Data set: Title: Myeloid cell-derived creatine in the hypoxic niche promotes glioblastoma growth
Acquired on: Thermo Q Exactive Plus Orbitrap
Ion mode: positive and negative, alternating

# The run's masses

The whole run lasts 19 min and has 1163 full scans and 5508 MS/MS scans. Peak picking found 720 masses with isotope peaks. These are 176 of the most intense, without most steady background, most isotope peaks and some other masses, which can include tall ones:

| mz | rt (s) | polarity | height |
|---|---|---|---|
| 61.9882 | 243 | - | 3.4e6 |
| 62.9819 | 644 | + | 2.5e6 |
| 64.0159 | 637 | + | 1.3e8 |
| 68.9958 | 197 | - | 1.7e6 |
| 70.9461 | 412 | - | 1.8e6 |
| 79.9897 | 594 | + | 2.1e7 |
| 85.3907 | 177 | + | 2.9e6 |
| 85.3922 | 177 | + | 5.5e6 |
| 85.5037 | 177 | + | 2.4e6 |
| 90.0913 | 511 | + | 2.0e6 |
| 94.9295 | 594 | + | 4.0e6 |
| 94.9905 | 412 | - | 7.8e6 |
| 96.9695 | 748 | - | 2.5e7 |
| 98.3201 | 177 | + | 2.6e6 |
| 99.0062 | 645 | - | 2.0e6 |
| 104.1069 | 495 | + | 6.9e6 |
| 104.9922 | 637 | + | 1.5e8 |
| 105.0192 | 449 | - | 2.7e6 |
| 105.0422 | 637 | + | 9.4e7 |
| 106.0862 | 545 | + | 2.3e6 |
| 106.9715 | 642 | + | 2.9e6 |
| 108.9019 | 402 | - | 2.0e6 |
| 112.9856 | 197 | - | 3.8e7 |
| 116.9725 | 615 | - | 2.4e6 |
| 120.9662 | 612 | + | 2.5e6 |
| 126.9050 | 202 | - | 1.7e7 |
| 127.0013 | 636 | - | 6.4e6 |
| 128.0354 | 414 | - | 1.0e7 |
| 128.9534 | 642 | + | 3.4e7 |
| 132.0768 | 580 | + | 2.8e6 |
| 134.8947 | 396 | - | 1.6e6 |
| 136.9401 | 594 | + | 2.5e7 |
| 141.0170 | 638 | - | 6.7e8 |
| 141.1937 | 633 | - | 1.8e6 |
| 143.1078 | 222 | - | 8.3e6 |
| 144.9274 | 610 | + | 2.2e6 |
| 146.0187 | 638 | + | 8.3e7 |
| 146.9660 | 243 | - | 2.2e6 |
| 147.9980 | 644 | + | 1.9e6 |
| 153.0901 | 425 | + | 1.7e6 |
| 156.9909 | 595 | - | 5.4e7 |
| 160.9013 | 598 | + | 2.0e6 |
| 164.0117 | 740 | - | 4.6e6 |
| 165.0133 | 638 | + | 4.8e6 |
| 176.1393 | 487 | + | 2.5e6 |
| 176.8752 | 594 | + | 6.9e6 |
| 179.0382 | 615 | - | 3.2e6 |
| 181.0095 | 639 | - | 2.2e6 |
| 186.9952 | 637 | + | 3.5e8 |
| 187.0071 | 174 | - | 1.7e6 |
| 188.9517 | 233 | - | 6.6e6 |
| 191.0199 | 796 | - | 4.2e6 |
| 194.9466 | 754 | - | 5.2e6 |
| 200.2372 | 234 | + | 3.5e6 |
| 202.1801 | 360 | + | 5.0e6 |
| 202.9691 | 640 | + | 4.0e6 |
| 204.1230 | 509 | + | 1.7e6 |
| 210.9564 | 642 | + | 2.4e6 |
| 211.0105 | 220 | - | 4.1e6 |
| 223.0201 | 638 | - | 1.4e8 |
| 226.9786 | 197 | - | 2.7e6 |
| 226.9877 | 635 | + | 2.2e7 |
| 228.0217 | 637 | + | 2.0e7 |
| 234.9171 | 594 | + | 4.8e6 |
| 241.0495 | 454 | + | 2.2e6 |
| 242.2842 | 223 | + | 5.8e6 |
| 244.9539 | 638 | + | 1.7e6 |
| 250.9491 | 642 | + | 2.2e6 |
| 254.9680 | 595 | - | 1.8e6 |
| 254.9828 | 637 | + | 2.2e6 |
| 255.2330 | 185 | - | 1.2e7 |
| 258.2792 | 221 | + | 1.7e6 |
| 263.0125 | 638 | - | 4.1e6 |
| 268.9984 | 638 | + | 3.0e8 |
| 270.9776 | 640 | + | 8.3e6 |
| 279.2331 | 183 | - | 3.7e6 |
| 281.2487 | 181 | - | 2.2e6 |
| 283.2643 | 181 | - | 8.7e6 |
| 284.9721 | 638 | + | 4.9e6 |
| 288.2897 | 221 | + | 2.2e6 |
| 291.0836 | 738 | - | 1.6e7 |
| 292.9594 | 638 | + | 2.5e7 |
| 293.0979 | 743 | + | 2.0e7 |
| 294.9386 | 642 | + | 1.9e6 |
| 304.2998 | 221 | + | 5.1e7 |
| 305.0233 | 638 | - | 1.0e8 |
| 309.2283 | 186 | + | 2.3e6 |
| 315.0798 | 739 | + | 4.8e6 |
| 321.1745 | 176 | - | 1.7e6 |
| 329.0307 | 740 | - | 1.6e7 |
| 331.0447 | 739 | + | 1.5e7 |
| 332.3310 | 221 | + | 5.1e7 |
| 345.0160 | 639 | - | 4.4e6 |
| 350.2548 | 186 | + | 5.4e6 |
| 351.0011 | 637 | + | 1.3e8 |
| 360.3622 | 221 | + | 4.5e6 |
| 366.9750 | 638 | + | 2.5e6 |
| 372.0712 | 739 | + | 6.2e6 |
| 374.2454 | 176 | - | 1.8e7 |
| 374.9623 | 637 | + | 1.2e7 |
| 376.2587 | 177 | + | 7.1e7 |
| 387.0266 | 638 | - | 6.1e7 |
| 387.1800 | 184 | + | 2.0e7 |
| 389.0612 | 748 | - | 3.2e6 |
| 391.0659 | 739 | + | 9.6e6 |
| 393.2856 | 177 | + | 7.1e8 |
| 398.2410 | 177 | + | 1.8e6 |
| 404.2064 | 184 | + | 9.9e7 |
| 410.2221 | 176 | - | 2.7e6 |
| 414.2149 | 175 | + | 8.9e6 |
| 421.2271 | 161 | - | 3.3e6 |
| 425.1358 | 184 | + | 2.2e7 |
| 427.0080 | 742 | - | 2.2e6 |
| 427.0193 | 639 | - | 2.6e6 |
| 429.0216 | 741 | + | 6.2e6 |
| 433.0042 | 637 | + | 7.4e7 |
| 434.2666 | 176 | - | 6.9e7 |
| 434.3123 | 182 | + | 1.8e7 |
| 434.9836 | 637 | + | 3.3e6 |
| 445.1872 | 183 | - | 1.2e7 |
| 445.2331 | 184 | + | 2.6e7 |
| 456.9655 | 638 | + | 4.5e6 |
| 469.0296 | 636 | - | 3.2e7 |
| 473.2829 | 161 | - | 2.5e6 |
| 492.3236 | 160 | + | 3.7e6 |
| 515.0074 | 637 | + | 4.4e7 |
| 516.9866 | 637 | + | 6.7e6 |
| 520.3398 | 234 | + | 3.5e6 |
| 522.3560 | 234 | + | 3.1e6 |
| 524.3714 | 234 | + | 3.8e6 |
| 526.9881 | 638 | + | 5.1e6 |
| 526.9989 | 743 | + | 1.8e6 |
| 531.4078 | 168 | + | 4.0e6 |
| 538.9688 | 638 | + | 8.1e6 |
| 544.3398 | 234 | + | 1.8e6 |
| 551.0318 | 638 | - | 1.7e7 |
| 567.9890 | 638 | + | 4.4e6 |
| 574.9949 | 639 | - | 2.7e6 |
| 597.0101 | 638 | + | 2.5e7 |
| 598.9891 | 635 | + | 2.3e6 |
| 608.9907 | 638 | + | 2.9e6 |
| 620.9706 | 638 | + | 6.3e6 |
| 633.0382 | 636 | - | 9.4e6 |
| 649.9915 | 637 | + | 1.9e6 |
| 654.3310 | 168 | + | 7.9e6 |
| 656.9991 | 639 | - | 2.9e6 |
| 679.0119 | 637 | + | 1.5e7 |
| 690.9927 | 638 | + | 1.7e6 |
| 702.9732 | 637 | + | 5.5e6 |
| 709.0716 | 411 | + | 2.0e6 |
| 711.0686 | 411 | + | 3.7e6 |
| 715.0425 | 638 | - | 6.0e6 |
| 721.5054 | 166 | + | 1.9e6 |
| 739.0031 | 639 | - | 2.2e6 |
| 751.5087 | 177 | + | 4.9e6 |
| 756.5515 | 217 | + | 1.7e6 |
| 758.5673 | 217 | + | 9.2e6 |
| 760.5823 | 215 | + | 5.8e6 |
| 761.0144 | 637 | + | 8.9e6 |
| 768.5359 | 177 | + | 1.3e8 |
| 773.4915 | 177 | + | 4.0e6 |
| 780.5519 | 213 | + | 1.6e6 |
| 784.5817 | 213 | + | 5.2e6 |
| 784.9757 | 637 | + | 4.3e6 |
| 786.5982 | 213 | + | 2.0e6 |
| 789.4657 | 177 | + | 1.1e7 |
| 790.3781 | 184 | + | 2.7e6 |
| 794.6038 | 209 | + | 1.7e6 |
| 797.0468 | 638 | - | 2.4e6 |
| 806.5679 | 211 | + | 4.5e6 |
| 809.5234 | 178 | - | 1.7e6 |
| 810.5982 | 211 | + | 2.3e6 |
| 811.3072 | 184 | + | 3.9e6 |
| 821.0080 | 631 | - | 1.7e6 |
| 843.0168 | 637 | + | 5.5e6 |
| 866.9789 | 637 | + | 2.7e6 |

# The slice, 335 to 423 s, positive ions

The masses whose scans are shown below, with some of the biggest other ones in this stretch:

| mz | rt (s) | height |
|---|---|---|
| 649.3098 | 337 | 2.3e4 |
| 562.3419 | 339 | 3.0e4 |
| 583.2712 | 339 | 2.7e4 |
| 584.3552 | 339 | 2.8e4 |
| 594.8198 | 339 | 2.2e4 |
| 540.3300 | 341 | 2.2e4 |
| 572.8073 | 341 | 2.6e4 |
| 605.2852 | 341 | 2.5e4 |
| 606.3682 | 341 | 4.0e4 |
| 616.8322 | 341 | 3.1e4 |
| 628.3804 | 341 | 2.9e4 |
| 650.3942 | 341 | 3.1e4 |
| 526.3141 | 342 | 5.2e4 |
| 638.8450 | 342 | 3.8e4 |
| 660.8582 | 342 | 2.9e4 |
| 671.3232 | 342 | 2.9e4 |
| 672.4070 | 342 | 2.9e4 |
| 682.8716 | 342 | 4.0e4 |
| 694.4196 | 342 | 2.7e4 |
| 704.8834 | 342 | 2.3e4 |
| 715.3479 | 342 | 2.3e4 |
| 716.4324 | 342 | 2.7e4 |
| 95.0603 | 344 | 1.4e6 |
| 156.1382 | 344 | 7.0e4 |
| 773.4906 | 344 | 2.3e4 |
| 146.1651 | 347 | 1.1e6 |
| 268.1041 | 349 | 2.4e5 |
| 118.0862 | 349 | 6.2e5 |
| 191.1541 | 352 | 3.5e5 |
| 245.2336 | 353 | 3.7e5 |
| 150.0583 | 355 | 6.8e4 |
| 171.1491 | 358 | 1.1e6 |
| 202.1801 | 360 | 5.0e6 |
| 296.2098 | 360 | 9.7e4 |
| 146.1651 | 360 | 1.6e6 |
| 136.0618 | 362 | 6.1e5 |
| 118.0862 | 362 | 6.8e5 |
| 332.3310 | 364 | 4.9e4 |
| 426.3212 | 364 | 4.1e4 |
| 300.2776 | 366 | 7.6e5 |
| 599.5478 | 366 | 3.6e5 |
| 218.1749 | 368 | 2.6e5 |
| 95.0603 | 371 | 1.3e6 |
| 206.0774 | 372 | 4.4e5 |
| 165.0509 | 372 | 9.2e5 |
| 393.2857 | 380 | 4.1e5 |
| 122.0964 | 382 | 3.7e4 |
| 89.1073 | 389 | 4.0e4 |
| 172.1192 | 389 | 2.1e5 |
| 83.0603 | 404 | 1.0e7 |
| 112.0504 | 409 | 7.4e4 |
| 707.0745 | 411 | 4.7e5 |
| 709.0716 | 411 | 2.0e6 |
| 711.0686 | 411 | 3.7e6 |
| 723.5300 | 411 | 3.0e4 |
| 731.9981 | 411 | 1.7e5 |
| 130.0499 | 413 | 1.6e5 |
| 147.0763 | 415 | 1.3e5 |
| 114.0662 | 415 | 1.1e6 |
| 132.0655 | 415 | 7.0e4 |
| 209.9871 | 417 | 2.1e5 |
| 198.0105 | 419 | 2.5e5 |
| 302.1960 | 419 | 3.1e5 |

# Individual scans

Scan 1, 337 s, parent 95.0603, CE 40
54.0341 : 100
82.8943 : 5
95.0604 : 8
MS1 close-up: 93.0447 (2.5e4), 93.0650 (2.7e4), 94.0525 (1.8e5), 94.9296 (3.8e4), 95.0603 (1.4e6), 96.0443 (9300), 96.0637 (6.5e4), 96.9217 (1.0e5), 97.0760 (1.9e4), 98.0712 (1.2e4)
Ion formula C5H7N2+; adduct and structure open.
Annotated peaks:
54.0341 C3H4N+ loss of C2H3N
95.0604 C5H7N2+ (precursor)

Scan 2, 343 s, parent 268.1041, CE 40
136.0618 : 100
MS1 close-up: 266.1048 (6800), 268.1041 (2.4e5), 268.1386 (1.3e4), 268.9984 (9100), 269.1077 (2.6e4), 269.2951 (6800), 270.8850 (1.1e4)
Ion formula C10H14N5O4+; adduct and structure open.
Annotated peaks:
136.0618 C5H6N5+ loss of C5H8O4
Structure candidates for C10H13N5O4 [M+H]+, most likely first:
2-(hydroxymethyl)-5-(2-imino-1H-purin-9-yl)oxolane-3,4-diol, N=c1nc2c(c[nH]1)ncn2C1OC(CO)C(O)C1O, p=0.19
Adenosine, Nc1ncnc2c1ncn2C1OC(CO)C(O)C1O, p=0.06
Nc1nncc2c1ncn2C1OC(CO)C(O)C1O, p=0.03
something else, p=0.72

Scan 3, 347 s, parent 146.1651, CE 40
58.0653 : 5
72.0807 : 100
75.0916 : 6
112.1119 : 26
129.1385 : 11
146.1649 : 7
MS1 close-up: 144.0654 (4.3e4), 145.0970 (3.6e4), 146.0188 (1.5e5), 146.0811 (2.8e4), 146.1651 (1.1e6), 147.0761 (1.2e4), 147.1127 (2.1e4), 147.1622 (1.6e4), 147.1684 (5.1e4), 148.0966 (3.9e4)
spermidine, C7H19N3, [M+H]+, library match (level 2). SMILES C(CCCN)NCCCN. Belongs to Organic nitrogen compounds / Organonitrogen compounds.
Annotated peaks:
58.0653 C3H8N+ loss of C4H12N2
72.0807 C4H10N+ (*CCCCN)
75.0916 C3H11N2+ loss of C4H9N
129.1385 C7H17N2+ loss of NH3
146.1649 C7H20N3+ (precursor)

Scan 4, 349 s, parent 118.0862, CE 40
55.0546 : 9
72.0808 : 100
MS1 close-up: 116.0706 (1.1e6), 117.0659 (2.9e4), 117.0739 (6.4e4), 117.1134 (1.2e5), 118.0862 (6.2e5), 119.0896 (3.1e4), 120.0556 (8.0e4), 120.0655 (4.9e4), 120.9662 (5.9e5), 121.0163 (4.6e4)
Ion formula C5H12NO2+; adduct and structure open. Class: Carboxylic acids and derivatives.
Annotated peaks:
55.0546 C4H7+ loss of CH5NO2
72.0808 C4H10N+ loss of CH2O2

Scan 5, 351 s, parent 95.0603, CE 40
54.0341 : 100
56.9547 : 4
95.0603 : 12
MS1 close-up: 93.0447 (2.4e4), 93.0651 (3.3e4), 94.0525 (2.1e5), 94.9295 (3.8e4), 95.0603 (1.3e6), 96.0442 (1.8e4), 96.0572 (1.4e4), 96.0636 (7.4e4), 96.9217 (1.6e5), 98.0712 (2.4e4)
Ion formula C5H7N2+; adduct and structure open. May be an in-source fragment.
Annotated peaks:
54.0341 C3H4N+ loss of C2H3N
95.0603 C5H7N2+ (precursor)

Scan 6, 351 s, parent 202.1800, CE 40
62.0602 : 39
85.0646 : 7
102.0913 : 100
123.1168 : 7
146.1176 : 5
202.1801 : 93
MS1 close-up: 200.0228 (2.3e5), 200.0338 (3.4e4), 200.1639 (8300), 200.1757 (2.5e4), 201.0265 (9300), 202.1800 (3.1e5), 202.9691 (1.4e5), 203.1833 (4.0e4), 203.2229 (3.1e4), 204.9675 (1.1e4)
Neutral formula C11H23NO2 ([M+H]+); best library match 4-Hydroxy-1-(2-hydroxyethyl)-2,2,6,6-tetramethylpiperidine, SMILES CC1(C)CC(O)CC(C)(C)N1CCO.
Annotated peaks:
62.0602 C2H8NO+ loss of C9H16O
85.0646 C5H9O+ loss of C6H15NO
102.0913 C5H12NO+ loss of C6H12O
123.1168 C9H15+
146.1176 C7H16NO2+ loss of C4H8
202.1801 C11H24NO2+ (precursor)

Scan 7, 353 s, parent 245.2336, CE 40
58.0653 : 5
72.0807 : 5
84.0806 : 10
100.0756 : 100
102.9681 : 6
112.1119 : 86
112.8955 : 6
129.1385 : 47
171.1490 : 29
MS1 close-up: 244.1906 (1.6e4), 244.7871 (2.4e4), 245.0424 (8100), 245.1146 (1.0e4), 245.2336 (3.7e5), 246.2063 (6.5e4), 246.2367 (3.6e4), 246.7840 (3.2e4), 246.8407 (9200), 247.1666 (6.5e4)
Level 2: N1-acetylspermine | C12H28N4O | [M+H]+ | CC(=O)NCCCNCCCCNCCCN. Belongs to Carboxylic acids and derivatives.
Annotated peaks:
58.0653 C3H8N+ loss of C9H21N3O
84.0806 C5H10N+ loss of C7H19N3O
100.0756 C5H10NO+ (*CCCNC(C)=O)
112.1119 C7H14N+ loss of C5H15N3O
129.1385 C7H17N2+ (*CCCCNCCCN)
171.1490 C9H19N2O+ (*CCCCNCCCNC(C)=O)

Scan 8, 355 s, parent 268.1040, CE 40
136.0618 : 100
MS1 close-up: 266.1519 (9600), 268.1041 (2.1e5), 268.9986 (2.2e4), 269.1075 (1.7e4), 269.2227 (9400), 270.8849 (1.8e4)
Ion formula C10H14N5O4+; adduct and structure open.
Annotated peaks:
136.0618 C5H6N5+ loss of C5H8O4
Structure candidates for C10H13N5O4 [M+H]+, most likely first:
2-(hydroxymethyl)-5-(2-imino-1H-purin-9-yl)oxolane-3,4-diol, N=c1nc2c(c[nH]1)ncn2C1OC(CO)C(O)C1O, p=0.14
Adenosine, Nc1ncnc2c1ncn2C1OC(CO)C(O)C1O, p=0.08
2-(6-aminopurin-9-yl)oxane-3,4,5-triol, Nc1ncnc2c1ncn2C1OCC(O)C(O)C1O, p=0.04
something else, p=0.74

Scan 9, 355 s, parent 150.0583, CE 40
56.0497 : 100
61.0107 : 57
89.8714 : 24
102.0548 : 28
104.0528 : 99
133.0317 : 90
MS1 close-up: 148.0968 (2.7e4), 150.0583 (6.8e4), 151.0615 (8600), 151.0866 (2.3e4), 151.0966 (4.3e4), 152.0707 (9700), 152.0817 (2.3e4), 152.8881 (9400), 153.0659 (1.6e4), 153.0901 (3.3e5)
C5H11NO2S, seen as [M+H]+. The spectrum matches Methionine, CSCCC(N)C(=O)O (MSI level 2). Belongs to Organic acids and derivatives > Carboxylic acids and derivatives.
Annotated peaks:
56.0497 C3H6N+ loss of C2H6O2S
61.0107 C2H5S+ loss of C3H7NO2
102.0548 C4H8NO2+ loss of CH4S
104.0528 C4H10NS+ loss of CH2O2
133.0317 C5H9O2S+ loss of NH3

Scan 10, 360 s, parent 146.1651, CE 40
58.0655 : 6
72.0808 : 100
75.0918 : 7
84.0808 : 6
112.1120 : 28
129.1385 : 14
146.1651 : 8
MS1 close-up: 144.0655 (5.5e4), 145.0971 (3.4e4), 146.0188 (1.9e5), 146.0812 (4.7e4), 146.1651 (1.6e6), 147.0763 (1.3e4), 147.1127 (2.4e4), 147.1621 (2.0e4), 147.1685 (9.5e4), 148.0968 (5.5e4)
C7H19N3, seen as [M+H]+. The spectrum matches spermidine, NCCCCNCCCN (MSI level 2). Compound class: Organonitrogen compounds.
Annotated peaks:
58.0655 C3H8N+ loss of C4H12N2
72.0808 C4H10N+ (*CCCCN)
75.0918 C3H11N2+ loss of C4H9N
129.1385 C7H17N2+ loss of NH3
146.1651 C7H20N3+ (precursor)

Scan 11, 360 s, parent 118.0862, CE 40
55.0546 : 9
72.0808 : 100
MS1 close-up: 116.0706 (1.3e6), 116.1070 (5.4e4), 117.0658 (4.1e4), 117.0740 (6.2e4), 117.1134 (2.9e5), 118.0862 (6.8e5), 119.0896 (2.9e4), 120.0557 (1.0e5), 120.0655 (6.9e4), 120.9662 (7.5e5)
Ion formula C5H12NO2+; adduct and structure open. Class: Carboxylic acids and derivatives.
Annotated peaks:
55.0546 C4H7+ loss of CH5NO2
72.0808 C4H10N+ loss of CH2O2

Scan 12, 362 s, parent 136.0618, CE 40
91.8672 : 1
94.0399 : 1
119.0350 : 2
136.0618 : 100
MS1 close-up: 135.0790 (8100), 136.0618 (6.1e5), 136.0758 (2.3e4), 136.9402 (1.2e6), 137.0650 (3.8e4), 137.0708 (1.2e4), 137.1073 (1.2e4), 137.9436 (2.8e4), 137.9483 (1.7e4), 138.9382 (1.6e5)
Ion formula C5H6N5+; adduct and structure open.
Annotated peaks:
94.0399 C4H4N3+ loss of CH2N2
119.0350 C5H3N4+ loss of NH3
136.0618 C5H6N5+ (precursor)

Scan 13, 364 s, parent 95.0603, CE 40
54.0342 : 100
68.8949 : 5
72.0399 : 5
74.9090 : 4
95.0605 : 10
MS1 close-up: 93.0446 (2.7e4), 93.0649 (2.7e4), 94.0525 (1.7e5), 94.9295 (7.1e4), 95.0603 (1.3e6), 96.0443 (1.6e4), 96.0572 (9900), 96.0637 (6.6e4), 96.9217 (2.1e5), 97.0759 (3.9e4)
Ion formula C5H7N2+; adduct and structure open.
Annotated peaks:
54.0342 C3H4N+ loss of C2H3N
95.0605 C5H7N2+ (precursor)

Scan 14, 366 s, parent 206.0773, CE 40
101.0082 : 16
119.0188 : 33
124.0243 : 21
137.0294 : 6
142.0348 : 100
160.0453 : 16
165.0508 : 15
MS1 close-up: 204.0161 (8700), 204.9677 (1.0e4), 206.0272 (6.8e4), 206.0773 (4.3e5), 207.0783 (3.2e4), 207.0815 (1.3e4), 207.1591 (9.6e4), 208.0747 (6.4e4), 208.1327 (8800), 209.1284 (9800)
Probably not a sample metabolite as such: magnesium adduct ion, MgC8H12N3O2+.

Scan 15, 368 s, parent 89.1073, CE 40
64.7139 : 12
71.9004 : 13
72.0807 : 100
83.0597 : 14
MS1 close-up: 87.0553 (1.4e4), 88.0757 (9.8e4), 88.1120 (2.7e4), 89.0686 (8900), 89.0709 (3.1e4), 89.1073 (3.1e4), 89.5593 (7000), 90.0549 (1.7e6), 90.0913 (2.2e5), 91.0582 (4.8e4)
C4H13N2+; most likely C4H12N2 as [M+H]+. No structure assigned. Class: Organonitrogen compounds. The spectrum may be mixed.
Annotated peaks:
72.0807 C4H10N+ loss of NH3

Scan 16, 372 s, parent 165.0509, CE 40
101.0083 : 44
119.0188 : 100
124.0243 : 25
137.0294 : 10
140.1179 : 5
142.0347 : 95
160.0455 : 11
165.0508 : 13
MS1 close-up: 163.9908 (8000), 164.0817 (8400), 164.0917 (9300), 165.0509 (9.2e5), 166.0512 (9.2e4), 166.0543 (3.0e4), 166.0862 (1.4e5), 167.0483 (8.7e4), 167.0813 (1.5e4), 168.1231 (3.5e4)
Probably not a sample metabolite as such: magnesium adduct ion, MgC6H9N2O2+.

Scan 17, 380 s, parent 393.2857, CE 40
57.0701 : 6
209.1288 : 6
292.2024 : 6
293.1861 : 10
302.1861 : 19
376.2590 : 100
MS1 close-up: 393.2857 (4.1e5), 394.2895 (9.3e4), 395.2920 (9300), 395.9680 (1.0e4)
Tentatively CC(C)(C)C(=O)Nc1cc(NC(=O)C(C)(C)C)cc(NC(=O)C(C)(C)C)c1 (C21H33N3O3, [M+NH4]+). Class: Benzene and substituted derivatives.
Annotated peaks:
57.0701 C4H9+
209.1288 C11H17N2O2+ loss of C10H20N2O
292.2024 C16H26N3O2+ loss of C5H11NO
293.1861 C16H25N2O3+ loss of C5H12N2
376.2590 C21H34N3O3+ loss of NH3
Structure candidates for C21H33N3O3 [M+NH4]+, most likely first:
CC(C)(C)C(=O)Nc1cc(NC(=O)C(C)(C)C)cc(NC(=O)C(C)(C)C)c1, p=0.65
N-[3,5-bis(2-methylbutanoylamino)phenyl]-2-methylbutanamide, CCC(C)C(=O)Nc1cc(NC(=O)C(C)CC)cc(NC(=O)C(C)CC)c1, p=0.05
something else, p=0.30

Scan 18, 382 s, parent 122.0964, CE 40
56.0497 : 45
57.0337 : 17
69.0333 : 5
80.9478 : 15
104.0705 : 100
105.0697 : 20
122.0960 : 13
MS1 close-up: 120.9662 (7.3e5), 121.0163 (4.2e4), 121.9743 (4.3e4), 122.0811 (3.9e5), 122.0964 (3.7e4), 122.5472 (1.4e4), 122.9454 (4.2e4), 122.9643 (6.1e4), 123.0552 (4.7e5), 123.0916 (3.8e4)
Ion formula C8H12N+; adduct and structure open. The spectrum may be mixed.

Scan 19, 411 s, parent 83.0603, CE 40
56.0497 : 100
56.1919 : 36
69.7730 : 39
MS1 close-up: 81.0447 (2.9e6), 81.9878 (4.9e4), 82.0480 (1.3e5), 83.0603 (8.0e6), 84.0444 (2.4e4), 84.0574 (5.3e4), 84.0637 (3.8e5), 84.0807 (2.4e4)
C4H7N2+; most likely C4H6N2 as [M+H]+. No structure assigned. A better scan would help confirm this.
Annotated peaks:
56.0497 C3H6N+ loss of HCN
Structure candidates for C4H6N2 [M+H]+, most likely first:
Fomepizole, Cc1cn[nH]c1, p=0.34
1-Methylimidazole, Cn1ccnc1, p=0.07
4-methylimidazole, Cc1cnc[nH]1, p=0.03
something else, p=0.56

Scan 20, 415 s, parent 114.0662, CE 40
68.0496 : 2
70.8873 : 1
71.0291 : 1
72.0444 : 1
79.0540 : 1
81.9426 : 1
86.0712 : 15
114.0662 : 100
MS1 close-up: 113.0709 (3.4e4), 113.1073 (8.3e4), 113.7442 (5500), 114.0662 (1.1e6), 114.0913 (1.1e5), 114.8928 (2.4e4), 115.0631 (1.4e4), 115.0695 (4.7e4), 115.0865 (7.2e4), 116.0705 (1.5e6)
Tentatively Creatinine, CN1CC(=O)NC1=N or a related isomer (C4H7N3O, [M+H]+).
Annotated peaks:
72.0444 C3H6NO+ loss of CH2N2
86.0712 C3H8N3+ loss of CO
114.0662 C4H8N3O+ (precursor)
Structure candidates, most likely first:
Creatinine, CN1CC(=O)NC1=N as [M+H]+, p=0.31
Creatine, CN(CC(=O)O)C(=N)N as [M+H-H2O]+, p=0.03
something else, p=0.66

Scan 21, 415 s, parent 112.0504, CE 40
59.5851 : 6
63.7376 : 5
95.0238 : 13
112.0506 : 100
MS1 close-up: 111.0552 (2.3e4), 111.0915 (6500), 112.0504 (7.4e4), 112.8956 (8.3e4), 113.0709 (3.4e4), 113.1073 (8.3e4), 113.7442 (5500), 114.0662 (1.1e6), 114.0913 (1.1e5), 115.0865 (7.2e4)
C4H6N3O+; most likely C4H5N3O as [M+H]+. No structure assigned. A better scan would help confirm this.
Annotated peaks:
95.0238 C4H3N2O+ loss of NH3
112.0506 C4H6N3O+ (precursor)
Structure candidates for C4H5N3O [M+H]+, most likely first:
Cytosine, N=c1ccnc(O)[nH]1, p=0.27
something else, p=0.73

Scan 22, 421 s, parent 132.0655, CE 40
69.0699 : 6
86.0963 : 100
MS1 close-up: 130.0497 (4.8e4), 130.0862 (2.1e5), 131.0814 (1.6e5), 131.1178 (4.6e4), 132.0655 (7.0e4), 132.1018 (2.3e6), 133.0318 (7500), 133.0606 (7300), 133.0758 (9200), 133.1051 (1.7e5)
Ion formula C5H10NO3+; adduct and structure open. A better scan would help confirm this. Much of the strong signal is not assigned to this ion. The spectrum may be mixed.

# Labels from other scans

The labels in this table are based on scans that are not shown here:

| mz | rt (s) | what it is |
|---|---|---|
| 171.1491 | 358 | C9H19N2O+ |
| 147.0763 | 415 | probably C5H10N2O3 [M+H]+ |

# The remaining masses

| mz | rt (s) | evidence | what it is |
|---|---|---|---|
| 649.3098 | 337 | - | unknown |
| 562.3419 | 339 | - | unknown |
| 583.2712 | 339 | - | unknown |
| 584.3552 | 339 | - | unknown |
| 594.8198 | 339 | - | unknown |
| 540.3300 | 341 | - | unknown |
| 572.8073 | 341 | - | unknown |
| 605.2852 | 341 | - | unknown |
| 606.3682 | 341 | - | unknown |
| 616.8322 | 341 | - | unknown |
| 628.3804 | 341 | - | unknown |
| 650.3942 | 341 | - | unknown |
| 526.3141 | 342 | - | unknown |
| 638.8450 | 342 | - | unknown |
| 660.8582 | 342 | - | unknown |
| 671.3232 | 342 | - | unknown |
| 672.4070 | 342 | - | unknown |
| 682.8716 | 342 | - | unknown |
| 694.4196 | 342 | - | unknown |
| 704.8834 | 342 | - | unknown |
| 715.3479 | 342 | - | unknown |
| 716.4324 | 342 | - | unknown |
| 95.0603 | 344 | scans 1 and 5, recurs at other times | C5H7N2+ (perhaps background, or a peak's tail) |
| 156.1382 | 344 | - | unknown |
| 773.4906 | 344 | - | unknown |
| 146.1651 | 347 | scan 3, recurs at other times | putatively spermidine, C7H19N3 [M+H]+ (perhaps background, or a peak's tail) |
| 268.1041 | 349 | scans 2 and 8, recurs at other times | C10H14N5O4+ (perhaps background, or a peak's tail) |
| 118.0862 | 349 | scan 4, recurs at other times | C5H12NO2+ (perhaps background, or a peak's tail) |
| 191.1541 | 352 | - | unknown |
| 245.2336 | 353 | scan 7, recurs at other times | putatively N1-acetylspermine, C12H28N4O [M+H]+ (perhaps background, or a peak's tail) |
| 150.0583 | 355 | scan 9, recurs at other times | putatively Methionine, C5H11NO2S [M+H]+ (perhaps background, or a peak's tail) |
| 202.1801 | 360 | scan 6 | putatively 4-Hydroxy-1-(2-hydroxyethyl)-2,2,6,6-tetramethylpiperidine, C11H23NO2 [M+H]+, usually a lab contaminant |
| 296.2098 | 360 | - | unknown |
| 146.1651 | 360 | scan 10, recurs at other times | putatively spermidine, C7H19N3 [M+H]+ (perhaps background, or a peak's tail) |
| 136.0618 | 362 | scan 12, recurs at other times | C5H6N5+ (perhaps background, or a peak's tail) |
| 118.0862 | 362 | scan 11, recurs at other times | C5H12NO2+ (perhaps background, or a peak's tail) |
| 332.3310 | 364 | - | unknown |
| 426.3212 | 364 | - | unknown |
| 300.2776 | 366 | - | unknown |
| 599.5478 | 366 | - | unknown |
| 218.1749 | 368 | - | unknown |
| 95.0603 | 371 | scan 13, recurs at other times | C5H7N2+ (perhaps background, or a peak's tail) |
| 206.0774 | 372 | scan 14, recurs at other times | probably a magnesium adduct ion (perhaps background, or a peak's tail) |
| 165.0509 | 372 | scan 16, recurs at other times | probably a magnesium adduct ion (perhaps background, or a peak's tail) |
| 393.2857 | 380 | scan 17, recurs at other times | tentatively CC(C)(C)C(=O)Nc1cc(NC(=O)C(C)(C)C)cc(NC(=O)C(C)(C)C)c1, C21H33N3O3 [M+NH4]+, usually a lab contaminant (perhaps background, or a peak's tail) |
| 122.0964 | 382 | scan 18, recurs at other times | probably C8H12N+ (the spectrum may be mixed) (perhaps background, or a peak's tail) |
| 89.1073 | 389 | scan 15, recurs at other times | probably C4H12N2 [M+H]+ (the spectrum may be mixed) (perhaps background, or a peak's tail) |
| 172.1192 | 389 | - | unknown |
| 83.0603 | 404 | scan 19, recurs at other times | probably C4H6N2 [M+H]+ (perhaps background, or a peak's tail) |
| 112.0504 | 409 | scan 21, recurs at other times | probably C4H5N3O [M+H]+ (perhaps background, or a peak's tail) |
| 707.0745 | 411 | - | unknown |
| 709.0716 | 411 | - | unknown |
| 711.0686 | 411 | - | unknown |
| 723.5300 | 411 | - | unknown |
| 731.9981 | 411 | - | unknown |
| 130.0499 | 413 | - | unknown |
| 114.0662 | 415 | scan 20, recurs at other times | tentatively Creatinine or an isomer, C4H7N3O [M+H]+ (perhaps background, or a peak's tail) |
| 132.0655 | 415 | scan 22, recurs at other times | probably C5H10NO3+ (the spectrum may be mixed) (perhaps background, or a peak's tail) |
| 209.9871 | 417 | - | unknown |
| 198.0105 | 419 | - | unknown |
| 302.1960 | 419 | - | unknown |